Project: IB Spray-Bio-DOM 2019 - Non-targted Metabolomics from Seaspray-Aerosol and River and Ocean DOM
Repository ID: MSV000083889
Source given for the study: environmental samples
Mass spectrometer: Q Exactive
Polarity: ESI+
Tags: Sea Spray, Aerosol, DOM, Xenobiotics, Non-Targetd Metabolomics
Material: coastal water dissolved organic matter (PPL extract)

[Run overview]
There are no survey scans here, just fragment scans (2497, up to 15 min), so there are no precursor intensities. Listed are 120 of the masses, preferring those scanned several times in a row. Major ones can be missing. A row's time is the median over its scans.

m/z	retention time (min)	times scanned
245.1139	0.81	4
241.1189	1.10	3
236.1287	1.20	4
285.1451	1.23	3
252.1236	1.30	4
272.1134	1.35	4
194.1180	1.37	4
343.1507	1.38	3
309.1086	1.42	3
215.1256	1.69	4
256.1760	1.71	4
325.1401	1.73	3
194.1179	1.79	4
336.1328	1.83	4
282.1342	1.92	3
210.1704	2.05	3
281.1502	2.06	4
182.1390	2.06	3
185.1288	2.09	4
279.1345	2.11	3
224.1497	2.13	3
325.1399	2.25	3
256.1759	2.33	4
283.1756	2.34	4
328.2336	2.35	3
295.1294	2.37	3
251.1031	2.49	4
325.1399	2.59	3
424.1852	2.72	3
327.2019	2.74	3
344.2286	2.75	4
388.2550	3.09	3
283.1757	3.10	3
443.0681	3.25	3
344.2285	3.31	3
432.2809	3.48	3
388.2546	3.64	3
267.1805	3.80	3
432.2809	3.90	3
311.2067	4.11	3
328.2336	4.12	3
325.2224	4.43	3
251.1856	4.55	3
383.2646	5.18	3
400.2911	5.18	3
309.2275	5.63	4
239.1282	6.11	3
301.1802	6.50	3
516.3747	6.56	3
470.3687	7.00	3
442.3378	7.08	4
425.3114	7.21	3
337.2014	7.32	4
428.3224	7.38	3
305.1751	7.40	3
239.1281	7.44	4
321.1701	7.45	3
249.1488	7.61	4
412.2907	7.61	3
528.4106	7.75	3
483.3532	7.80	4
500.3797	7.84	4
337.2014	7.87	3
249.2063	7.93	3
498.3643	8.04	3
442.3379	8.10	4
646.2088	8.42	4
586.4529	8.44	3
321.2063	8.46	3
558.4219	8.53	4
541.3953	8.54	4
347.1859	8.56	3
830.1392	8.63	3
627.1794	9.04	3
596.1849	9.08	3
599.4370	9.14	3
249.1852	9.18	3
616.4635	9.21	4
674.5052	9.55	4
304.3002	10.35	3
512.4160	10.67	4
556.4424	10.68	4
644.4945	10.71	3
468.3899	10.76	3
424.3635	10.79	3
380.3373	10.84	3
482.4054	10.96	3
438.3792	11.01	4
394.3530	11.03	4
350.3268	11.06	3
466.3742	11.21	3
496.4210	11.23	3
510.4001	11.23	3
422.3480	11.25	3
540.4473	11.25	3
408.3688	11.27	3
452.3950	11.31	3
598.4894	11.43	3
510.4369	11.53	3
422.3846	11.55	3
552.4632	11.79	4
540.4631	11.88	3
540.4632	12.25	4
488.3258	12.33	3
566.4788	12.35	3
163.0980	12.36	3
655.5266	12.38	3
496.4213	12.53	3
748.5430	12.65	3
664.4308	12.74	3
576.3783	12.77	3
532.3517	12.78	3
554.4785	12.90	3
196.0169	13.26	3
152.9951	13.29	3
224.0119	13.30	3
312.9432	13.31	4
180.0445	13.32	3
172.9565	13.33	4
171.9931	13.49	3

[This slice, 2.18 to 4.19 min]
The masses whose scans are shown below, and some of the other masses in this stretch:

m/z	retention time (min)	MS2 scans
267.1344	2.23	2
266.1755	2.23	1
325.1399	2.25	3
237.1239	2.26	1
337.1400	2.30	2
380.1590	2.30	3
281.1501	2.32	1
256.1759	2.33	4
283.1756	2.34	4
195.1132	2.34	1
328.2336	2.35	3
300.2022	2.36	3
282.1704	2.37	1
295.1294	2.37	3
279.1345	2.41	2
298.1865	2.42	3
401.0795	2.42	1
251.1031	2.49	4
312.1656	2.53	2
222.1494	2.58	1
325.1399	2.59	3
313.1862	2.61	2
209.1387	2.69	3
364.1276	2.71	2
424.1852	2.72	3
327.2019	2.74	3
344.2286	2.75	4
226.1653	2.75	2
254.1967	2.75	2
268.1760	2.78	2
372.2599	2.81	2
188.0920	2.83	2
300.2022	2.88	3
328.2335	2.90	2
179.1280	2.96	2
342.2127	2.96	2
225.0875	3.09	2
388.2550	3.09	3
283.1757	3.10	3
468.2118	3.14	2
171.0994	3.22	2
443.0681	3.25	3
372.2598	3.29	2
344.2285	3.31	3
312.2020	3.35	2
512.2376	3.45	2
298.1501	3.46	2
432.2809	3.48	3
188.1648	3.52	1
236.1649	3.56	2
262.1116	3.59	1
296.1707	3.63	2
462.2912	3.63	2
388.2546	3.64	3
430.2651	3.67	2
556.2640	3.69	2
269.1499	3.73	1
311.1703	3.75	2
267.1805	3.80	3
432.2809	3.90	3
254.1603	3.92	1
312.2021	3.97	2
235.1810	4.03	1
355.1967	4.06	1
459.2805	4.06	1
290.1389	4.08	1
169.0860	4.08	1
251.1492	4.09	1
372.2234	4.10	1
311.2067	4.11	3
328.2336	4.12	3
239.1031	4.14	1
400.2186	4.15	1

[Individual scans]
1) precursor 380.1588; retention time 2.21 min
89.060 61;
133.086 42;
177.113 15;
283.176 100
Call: Tentatively O=S(=O)(O)OCCOCCOCCOCCOCCOCCO (C12H26O10S, [M+NH4]+). Confidence 0.63.
Structure candidates for C12H26O10S [M+NH4]+, most likely first: O=S(=O)(O)OCCOCCOCCOCCOCCOCCO, p=0.63; other, p=0.37
Peak assignments: 283.176 C12H27O7+ (loss of H3NO3S); 177.113 C8H17O4+; 133.086 C6H13O3+; 89.060 C4H9O2+

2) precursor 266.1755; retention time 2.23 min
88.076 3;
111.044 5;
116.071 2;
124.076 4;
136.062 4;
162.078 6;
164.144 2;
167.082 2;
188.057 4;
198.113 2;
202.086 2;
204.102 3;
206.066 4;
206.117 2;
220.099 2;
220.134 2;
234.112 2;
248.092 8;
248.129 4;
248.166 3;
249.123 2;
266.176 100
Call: Ion formula probably C15H24NO3+.

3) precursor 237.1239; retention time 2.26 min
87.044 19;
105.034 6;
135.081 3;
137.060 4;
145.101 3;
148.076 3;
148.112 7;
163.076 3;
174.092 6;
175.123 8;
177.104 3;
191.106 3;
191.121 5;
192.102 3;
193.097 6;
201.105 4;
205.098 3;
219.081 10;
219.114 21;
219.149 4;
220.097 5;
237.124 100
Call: Ion formula C12H17N2O3+; adduct and structure open. Confidence 0.99.
Peak assignments: 237.124 C12H17N2O3+ precursor; 220.097 C12H14NO3+ (loss of NH3); 205.098 C11H13N2O2+ (loss of CH4O); 193.097 C10H13N2O2+ (loss of C2H4O); 192.102 C11H14NO2+ (loss of CH3NO); 175.123 C11H15N2+ (loss of CH2O3); 174.092 C11H12NO+ (loss of CH5NO2); 163.076 C10H11O2+ (loss of C2H6N2O); 148.112 C10H14N+ (loss of C2H3NO3); 148.076 C9H10NO+ (loss of C3H7NO2); 145.101 C11H13+ (loss of CH4N2O3); 137.060 C8H9O2+; 135.081 C9H11O+; 105.034 C7H5O+; 87.044 C4H7O2+

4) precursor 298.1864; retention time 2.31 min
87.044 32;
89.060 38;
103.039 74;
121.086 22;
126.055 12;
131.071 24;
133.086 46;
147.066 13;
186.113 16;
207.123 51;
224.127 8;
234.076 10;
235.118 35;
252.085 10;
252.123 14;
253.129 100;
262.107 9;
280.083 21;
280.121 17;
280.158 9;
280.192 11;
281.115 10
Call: Ion C12H28NO7+, likely [M+NH4]+ of C12H24O7; structure open. A better scan would help confirm this. Confidence 0.74.
Structure candidates for C12H24O7 [M+NH4]+, most likely first: CCOC(=O)COCCOCCOCCOCCO, p=0.21; other, p=0.79
Peak assignments: 253.129 C10H21O7+ (loss of C2H7N); 235.118 C10H19O6+; 207.123 C9H19O5+ (loss of C3H9NO2); 186.113 C9H16NO3+; 147.066 C6H11O4+; 133.086 C6H13O3+; 131.071 C6H11O3+; 121.086 C5H13O3+; 103.039 C4H7O3+; 89.060 C4H9O2+; 87.044 C4H7O2+

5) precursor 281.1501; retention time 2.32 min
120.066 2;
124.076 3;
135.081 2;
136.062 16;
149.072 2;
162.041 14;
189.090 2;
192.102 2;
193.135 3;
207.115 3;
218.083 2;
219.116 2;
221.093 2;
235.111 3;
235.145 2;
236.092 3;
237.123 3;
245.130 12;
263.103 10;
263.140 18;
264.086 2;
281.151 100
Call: Ion formula probably C14H21N2O4+.

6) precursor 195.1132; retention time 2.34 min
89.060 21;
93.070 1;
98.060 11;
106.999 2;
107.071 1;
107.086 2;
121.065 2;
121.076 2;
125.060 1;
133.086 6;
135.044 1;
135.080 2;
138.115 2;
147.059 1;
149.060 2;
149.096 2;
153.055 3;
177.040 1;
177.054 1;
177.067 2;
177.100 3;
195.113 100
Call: Ion formula probably C10H15N2O2+. Confidence 0.84.
Peak assignments: 195.113 C10H15N2O2+ precursor; 149.060 C9H9O2+ (loss of CH6N2); 135.080 C9H11O+ (loss of CH4N2O); 135.044 C8H7O2+ (loss of C2H8N2); 125.060 C7H9O2+ (loss of C3H6N2); 121.076 C7H9N2+ (loss of C3H6O2); 121.065 C8H9O+ (loss of C2H6N2O); 107.086 C8H11+ (loss of C2H4N2O2); 98.060 C5H8NO+ (loss of C5H7NO); 93.070 C7H9+

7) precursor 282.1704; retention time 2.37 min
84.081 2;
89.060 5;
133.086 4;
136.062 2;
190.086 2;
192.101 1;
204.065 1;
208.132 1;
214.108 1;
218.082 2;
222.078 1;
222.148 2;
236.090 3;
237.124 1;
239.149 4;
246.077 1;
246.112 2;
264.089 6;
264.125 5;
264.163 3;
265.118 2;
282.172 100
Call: Ion C15H24NO4+, likely [M+H]+ of C15H23NO4; structure open.

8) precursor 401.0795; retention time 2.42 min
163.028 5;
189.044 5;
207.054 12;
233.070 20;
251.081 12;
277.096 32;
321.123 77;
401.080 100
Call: Losses from the precursor: SO3 to 321.123. No confident formula. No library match.

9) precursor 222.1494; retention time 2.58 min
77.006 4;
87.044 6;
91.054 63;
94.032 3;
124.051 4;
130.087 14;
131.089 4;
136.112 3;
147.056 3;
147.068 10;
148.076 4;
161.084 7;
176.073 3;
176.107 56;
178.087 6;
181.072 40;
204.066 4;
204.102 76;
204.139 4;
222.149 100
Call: Ion formula C13H20NO2+; adduct and structure open. Confidence 1.00.
Peak assignments: 222.149 C13H20NO2+ precursor; 204.139 C13H18NO+ (loss of H2O); 178.087 C10H12NO2+ (loss of C3H8); 176.107 C11H14NO+ (loss of C2H6O); 148.076 C9H10NO+ (loss of C4H10O); 147.068 C9H9NO+•; 136.112 C9H14N+ (loss of C4H6O2); 130.087 C6H12NO2+ (loss of C7H8); 91.054 C7H7+; 87.044 C4H7O2+

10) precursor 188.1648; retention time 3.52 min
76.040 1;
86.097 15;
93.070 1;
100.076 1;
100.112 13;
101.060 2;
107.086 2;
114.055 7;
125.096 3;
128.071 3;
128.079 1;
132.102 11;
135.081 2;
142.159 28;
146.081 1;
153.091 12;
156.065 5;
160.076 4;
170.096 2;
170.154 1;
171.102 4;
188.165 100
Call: Ion C10H22NO2+, likely [M+H]+ of C10H21NO2; structure open. Confidence 0.94. Likely class: Carboxylic acids and derivatives.
Structure candidates for C10H21NO2 [M+H]+, most likely first: 2-(dibutylamino)acetic acid, CCCCN(CCCC)CC(=O)O, p=0.36; other, p=0.64
Peak assignments: 188.165 C10H22NO2+ precursor; 170.154 C10H20NO+ (loss of H2O); 142.159 C9H20N+ (loss of CH2O2); 132.102 C6H14NO2+ (loss of C4H8); 125.096 C8H13O+; 107.086 C8H11+; 101.060 C5H9O2+ (loss of C5H13N); 100.112 C6H14N+ (loss of C4H8O2); 100.076 C5H10NO+ (loss of C5H12O); 93.070 C7H9+; 86.097 C5H12N+; 76.040 C2H6NO2+

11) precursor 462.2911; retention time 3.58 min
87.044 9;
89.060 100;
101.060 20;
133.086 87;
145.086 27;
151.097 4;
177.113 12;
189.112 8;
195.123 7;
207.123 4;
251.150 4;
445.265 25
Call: Level 3: related to the [M+NH4]+ ion of undecaethylene glycol, OCCOCCOCCOCCOCCOCCOCCOCCOCCOCCOCCO, with -C3H6O (-58.0419 Da). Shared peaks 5, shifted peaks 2. So [M+NH4]+ of C19H40O11. Treat the relationship as a lead only.
Peak assignments: 445.265 C19H41O11+ (loss of NH3); 177.113 C8H17O4+; 133.086 C6H13O3+; 89.060 C4H9O2+; 87.044 C4H7O2+

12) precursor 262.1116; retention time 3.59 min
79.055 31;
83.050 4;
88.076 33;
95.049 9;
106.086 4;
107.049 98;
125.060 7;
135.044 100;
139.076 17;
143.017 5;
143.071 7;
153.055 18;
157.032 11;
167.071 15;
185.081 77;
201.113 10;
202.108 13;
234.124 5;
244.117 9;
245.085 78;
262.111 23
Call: Ion formula C11H20NO4S+; adduct and structure open. Confidence 0.94.
Peak assignments: 262.111 C11H20NO4S+ precursor; 245.085 C11H17O4S+ (loss of NH3); 202.108 C9H16NO4+ (loss of C2H4S); 201.113 C10H17O4+ (loss of CH3NS); 185.081 C9H13O4+ (loss of C2H7NS); 167.071 C9H11O3+; 157.032 C7H9O2S+; 153.055 C8H9O3+; 143.071 C7H11O3+; 143.017 C6H7O2S+; 139.076 C8H11O2+; 135.044 C8H7O2+; 125.060 C7H9O2+; 107.049 C7H7O+; 95.049 C6H7O+; 83.050 C5H7O+; 79.055 C6H7+

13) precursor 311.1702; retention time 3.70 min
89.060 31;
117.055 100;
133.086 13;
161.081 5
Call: Ion formula C13H27O8+; adduct and structure open. Confidence 1.00.
Peak assignments: 161.081 C7H13O4+; 133.086 C6H13O3+; 117.055 C5H9O3+; 89.060 C4H9O2+

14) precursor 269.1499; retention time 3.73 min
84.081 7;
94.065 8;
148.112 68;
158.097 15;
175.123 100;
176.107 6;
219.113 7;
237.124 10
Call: Ion C13H21N2O4+, likely [M+H]+ of C13H20N2O4; structure open. Confidence 0.90.
Structure candidates for C13H20N2O4 [M+H]+, most likely first: COCc1ccc(C=O)n1CCCCC(N)C(=O)O (in silico), p=0.15; COC(=O)C(N)CCCCn1c(C=O)ccc1CO (in silico), p=0.05; other, p=0.80
Peak assignments: 237.124 C12H17N2O3+ (loss of CH4O); 219.113 C12H15N2O2+; 176.107 C11H14NO+ (loss of C2H7NO3); 175.123 C11H15N2+ (loss of C2H6O4); 158.097 C11H12N+; 148.112 C10H14N+; 94.065 C6H8N+; 84.081 C5H10N+

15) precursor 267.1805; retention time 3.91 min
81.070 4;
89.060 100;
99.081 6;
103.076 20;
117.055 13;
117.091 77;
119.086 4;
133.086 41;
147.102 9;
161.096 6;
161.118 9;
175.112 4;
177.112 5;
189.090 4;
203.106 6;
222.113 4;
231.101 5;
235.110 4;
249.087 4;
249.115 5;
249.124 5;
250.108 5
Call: Ion C12H27O6+, likely [M+H]+ of C12H26O6; structure open. Confidence 0.97.
Structure candidates for C12H26O6 [M+H]+, most likely first: 3,6,9,12,15-Pentaoxaheptadecan-1-ol, CCOCCOCCOCCOCCOCCO, p=0.35; other, p=0.65
Peak assignments: 177.112 C8H17O4+ (loss of C4H10O2); 161.118 C8H17O3+; 147.102 C7H15O3+; 133.086 C6H13O3+; 119.086 C9H11+; 117.091 C6H13O2+; 117.055 C5H9O3+; 103.076 C5H11O2+; 99.081 C6H11O+; 89.060 C4H9O2+; 81.070 C6H9+

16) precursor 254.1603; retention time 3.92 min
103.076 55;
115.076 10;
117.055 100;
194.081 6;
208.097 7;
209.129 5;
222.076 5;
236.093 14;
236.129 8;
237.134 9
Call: Ion C10H24NO6+, likely [M+NH4]+ of C10H20O6; structure open. Confidence 0.95.
Structure candidates for C10H20O6 [M+NH4]+, most likely first: 2-[2-(2-methoxyethoxy)ethoxy]ethyl 2-methoxyacetate, COCCOCCOCCOC(=O)COC, p=0.15; methyl 2-[2-[2-(2-methoxyethoxy)ethoxy]ethoxy]acetate, COCCOCCOCCOCC(=O)OC, p=0.13; COCCOCCOCCOC(=O)C(C)O (in silico), p=0.12; other, p=0.60
Peak assignments: 237.134 C10H21O6+ (loss of NH3); 117.055 C5H9O3+; 115.076 C6H11O2+; 103.076 C5H11O2+

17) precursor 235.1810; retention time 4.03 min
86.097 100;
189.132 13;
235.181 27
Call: Ion C14H23N2O+, likely [M+H]+ of C14H22N2O; structure open. Confidence 0.98.
Peak assignments: 235.181 C14H23N2O+ precursor; 86.097 C5H12N+

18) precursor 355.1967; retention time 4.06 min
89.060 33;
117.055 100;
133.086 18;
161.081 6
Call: Ion formula C15H31O9+; adduct and structure open. Confidence 1.00. Likely class: Carboxylic acids and derivatives.
Peak assignments: 161.081 C7H13O4+; 133.086 C6H13O3+; 117.055 C5H9O3+; 89.060 C4H9O2+

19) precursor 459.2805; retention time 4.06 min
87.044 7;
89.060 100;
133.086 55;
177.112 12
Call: Ion formula C20H43O11+; adduct and structure open. Confidence 0.99. Likely class: Organooxygen compounds.
Peak assignments: 177.112 C8H17O4+; 133.086 C6H13O3+; 89.060 C4H9O2+; 87.044 C4H7O2+

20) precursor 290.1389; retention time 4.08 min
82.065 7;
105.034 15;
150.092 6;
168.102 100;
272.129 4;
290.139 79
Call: C16H19NO4, seen as [M+H]+. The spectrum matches Benzoylecgonine, N1(C)C2CCC1C(C(=O)O)C(OC(=O)c1ccccc1)C2 (MSI level 2).
Peak assignments: 290.139 C16H20NO4+ precursor; 272.129 C16H18NO3+ (loss of H2O); 168.102 C9H14NO2+ (*C1CC2CCC(C1C(=O)O)N2C); 150.092 C9H12NO+; 105.034 C7H5O+ benzoyl; 82.065 C5H8N+

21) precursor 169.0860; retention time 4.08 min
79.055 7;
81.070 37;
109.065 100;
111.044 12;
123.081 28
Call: Level 3: related to the [M+H-H2O]+ ion of Vanylglycol, COc1cc(C(O)CO)ccc1O, with +H2 (+2.0157 Da). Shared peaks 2, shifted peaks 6. Ion formula C9H13O3+. Most simply two more hydrogens (a reduced form), position undetermined. Treat the relationship as a lead only.
Peak assignments: 123.081 C8H11O+ (loss of CH2O2); 111.044 C6H7O2+ (loss of C3H6O); 109.065 C7H9O+ (loss of C2H4O2); 81.070 C6H9+ (loss of C3H4O3); 79.055 C6H7+ (loss of C3H6O3)

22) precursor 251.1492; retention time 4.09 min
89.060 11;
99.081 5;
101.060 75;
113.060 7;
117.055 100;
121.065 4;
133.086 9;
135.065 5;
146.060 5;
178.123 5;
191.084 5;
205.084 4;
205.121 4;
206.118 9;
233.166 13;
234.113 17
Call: Ion C11H23O6+, likely [M+H]+ of C11H22O6; structure open. Confidence 0.92.
Peak assignments: 135.065 C5H11O4+; 133.086 C6H13O3+; 121.065 C8H9O+; 117.055 C5H9O3+; 113.060 C6H9O2+; 101.060 C5H9O2+; 99.081 C6H11O+; 89.060 C4H9O2+

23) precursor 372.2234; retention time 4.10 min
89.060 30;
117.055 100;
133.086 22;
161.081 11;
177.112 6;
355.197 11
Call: [M+NH4]+ of C15H30O9, probably COC(=O)COCCOCCOCCOCCOCCOCCO. Confidence 0.73. Likely class: Carboxylic acids and derivatives.
Structure candidates for C15H30O9 [M+NH4]+, most likely first: COC(=O)COCCOCCOCCOCCOCCOCCO, p=0.73; O=C(O)CCOCCOCCOCCOCCOCCOCCO, p=0.05; other, p=0.22
Peak assignments: 355.197 C15H31O9+ (loss of NH3); 177.112 C8H17O4+ (*CCOCCOCCOCCO); 161.081 C7H13O4+; 133.086 C6H13O3+ (*CCOCCOCCO); 117.055 C5H9O3+; 89.060 C4H9O2+ (*CCOCCO)

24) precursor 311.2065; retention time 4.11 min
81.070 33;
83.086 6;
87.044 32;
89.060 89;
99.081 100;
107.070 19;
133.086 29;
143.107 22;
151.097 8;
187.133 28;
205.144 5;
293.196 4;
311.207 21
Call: Ion C14H31O7+, likely [M+H]+ of C14H30O7; structure open. Confidence 0.96.
Peak assignments: 311.207 C14H31O7+ precursor; 293.196 C14H29O6+ (loss of H2O); 205.144 C10H21O4+; 151.097 C6H15O4+; 143.107 C8H15O2+; 133.086 C6H13O3+; 107.070 C4H11O3+; 99.081 C6H11O+; 89.060 C4H9O2+; 87.044 C4H7O2+; 83.086 C6H11+; 81.070 C6H9+

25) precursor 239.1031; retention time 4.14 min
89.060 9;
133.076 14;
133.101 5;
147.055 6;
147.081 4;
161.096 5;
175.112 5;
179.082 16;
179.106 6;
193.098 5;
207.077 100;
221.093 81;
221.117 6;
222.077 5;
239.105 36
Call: Ion C11H15N2O4+, likely [M+H]+ of C11H14N2O4; structure open. Confidence 0.95.
Structure candidates for C11H14N2O4 [M+H]+, most likely first: 3-[5-(3-methoxy-3-oxopropyl)pyrazin-2-yl]propanoic acid, COC(=O)CCc1cnc(CCC(=O)O)cn1, p=0.17; other, p=0.83
Peak assignments: 239.105 C11H15N2O4+ precursor; 222.077 C11H12NO4+ (loss of NH3); 221.093 C11H13N2O3+ (loss of H2O); 207.077 C10H11N2O3+ (loss of CH4O); 193.098 C10H13N2O2+ (loss of CH2O2); 179.082 C9H11N2O2+ (loss of C2H4O2); 147.081 C10H11O+ (loss of CH4N2O3); 147.055 C8H7N2O+ (loss of C3H8O3); 133.101 C10H13+; 133.076 C8H9N2+; 89.060 C4H9O2+

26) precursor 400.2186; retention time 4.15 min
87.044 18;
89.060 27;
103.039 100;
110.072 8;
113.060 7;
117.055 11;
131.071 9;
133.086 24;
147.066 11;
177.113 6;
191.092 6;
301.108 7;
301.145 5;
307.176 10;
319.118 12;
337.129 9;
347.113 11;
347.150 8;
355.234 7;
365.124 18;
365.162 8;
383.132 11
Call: Ion C16H34NO10+, likely [M+NH4]+ of C16H30O10; structure open. Confidence 0.96.
Peak assignments: 307.176 C14H27O7+ (loss of C2H7NO3); 191.092 C8H15O5+; 177.113 C8H17O4+; 147.066 C6H11O4+; 133.086 C6H13O3+; 131.071 C6H11O3+; 117.055 C5H9O3+; 113.060 C6H9O2+; 103.039 C4H7O3+; 89.060 C4H9O2+; 87.044 C4H7O2+

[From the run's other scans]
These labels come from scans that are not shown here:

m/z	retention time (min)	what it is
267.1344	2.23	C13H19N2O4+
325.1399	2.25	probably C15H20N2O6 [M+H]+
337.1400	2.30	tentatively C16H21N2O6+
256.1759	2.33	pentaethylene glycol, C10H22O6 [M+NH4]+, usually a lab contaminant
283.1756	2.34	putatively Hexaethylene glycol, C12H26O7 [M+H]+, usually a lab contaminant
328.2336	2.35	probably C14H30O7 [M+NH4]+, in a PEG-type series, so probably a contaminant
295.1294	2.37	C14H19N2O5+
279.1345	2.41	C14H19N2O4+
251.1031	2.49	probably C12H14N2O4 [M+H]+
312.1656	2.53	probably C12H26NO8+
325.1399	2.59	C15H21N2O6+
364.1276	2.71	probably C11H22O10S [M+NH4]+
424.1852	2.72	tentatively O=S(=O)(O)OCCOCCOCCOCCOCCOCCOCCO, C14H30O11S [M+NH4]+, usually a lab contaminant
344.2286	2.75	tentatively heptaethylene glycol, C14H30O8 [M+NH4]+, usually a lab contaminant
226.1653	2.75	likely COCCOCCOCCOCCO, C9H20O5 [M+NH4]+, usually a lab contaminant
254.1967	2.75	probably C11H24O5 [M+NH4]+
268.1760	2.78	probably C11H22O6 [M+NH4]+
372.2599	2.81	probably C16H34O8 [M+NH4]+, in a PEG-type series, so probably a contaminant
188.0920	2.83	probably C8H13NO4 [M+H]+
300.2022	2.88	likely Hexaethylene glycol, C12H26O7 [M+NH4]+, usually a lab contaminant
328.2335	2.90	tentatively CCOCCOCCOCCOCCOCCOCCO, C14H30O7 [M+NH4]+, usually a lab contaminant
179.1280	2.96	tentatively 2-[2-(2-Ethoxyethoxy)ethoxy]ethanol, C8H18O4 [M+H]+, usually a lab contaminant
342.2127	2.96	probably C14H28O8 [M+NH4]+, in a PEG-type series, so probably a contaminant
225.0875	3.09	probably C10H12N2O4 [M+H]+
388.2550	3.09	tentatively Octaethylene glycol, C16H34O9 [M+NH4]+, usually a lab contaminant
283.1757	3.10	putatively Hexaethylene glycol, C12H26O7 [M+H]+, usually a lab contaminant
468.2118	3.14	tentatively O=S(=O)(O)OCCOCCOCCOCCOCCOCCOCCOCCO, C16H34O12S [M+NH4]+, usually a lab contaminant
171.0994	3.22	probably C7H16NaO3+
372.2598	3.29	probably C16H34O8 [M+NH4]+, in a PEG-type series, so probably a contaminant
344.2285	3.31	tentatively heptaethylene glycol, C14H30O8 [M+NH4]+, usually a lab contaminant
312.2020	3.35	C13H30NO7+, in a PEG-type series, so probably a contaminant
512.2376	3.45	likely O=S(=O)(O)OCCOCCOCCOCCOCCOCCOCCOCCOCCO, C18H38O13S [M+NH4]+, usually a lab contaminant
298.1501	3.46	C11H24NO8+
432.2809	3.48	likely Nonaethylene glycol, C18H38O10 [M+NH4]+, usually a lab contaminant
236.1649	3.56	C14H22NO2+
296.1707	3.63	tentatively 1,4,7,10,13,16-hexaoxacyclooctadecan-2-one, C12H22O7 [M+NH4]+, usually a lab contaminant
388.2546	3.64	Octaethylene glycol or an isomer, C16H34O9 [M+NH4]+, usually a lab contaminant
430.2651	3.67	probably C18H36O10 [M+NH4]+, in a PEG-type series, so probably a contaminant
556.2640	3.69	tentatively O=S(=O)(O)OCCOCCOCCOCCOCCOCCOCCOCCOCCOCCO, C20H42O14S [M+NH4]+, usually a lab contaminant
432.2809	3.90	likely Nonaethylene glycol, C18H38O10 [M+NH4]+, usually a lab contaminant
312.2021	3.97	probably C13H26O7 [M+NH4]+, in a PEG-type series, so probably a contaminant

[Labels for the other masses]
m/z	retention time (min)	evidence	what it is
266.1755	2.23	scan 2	tentatively C15H24NO3+
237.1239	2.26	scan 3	C12H17N2O3+
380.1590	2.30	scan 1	tentatively O=S(=O)(O)OCCOCCOCCOCCOCCOCCO, C12H26O10S [M+NH4]+, usually a lab contaminant
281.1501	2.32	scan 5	tentatively C14H21N2O4+
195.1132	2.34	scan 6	tentatively C10H15N2O2+
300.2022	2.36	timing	probably [M+NH4]+ of the molecule that gives 283.1756 (putatively Hexaethylene glycol), usually a lab contaminant
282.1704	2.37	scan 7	probably C15H23NO4 [M+H]+
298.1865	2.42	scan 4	probably C12H24O7 [M+NH4]+
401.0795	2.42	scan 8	no label
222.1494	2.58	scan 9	C13H20NO2+
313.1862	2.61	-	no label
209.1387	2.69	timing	probably [M+H]+ of the molecule that gives 226.1653 (likely COCCOCCOCCOCCO), usually a lab contaminant
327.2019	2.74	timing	probably [M+H]+ of the molecule that gives 344.2286 (tentatively heptaethylene glycol), usually a lab contaminant
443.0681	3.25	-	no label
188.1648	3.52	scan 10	probably C10H21NO2 [M+H]+
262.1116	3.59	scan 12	C11H20NO4S+
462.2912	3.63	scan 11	probably C19H40O11 [M+NH4]+, in a PEG-type series, so probably a contaminant
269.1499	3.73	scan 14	probably C13H20N2O4 [M+H]+
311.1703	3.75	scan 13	C13H27O8+, in a PEG-type series, so probably a contaminant
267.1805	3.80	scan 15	probably C12H26O6 [M+H]+, in a PEG-type series, so probably a contaminant
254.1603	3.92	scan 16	probably C10H20O6 [M+NH4]+, in a PEG-type series, so probably a contaminant
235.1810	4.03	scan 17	probably C14H22N2O [M+H]+
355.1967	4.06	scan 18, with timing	probably [M+H]+ of the molecule that gives 372.2234 (likely COC(=O)COCCOCCOCCOCCOCCOCCO), usually a lab contaminant
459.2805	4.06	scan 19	C20H43O11+, in a PEG-type series, so probably a contaminant
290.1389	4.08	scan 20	putatively Benzoylecgonine, C16H19NO4 [M+H]+
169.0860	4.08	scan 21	C9H13O3+
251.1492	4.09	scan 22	probably C11H22O6 [M+H]+
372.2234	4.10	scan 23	likely COC(=O)COCCOCCOCCOCCOCCOCCO, C15H30O9 [M+NH4]+, usually a lab contaminant
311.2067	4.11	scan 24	probably C14H30O7 [M+H]+, in a PEG-type series, so probably a contaminant
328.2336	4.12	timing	probably [M+NH4]+ of the molecule that gives 311.2067 (C14H30O7), in a PEG-type series, so probably a contaminant
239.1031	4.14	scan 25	probably C11H14N2O4 [M+H]+
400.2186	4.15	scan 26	probably C16H30O10 [M+NH4]+

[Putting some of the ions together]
- At 2.34 min, 2 masses probably come from one molecule, putatively Hexaethylene glycol (C12H26O7), usually a lab contaminant: 283.1756 [M+H]+ and 300.2022 [M+NH4]+.
- At 2.75 min, 2 masses probably come from one molecule, tentatively heptaethylene glycol (C14H30O8), usually a lab contaminant: 344.2286 [M+NH4]+ and 327.2019 [M+H]+.
- At 2.75 min, 2 masses probably come from one molecule, likely COCCOCCOCCOCCO (C9H20O5), usually a lab contaminant: 226.1653 [M+NH4]+ and 209.1387 [M+H]+.
- At 4.10 min, 2 masses probably come from one molecule, likely COC(=O)COCCOCCOCCOCCOCCOCCO (C15H30O9), usually a lab contaminant: 372.2234 [M+NH4]+ and 355.1967 [M+H]+.
- At 4.11 min, 2 masses probably come from one molecule, C14H30O7, in a PEG-type series, so probably a contaminant: 311.2067 [M+H]+ and 328.2336 [M+NH4]+.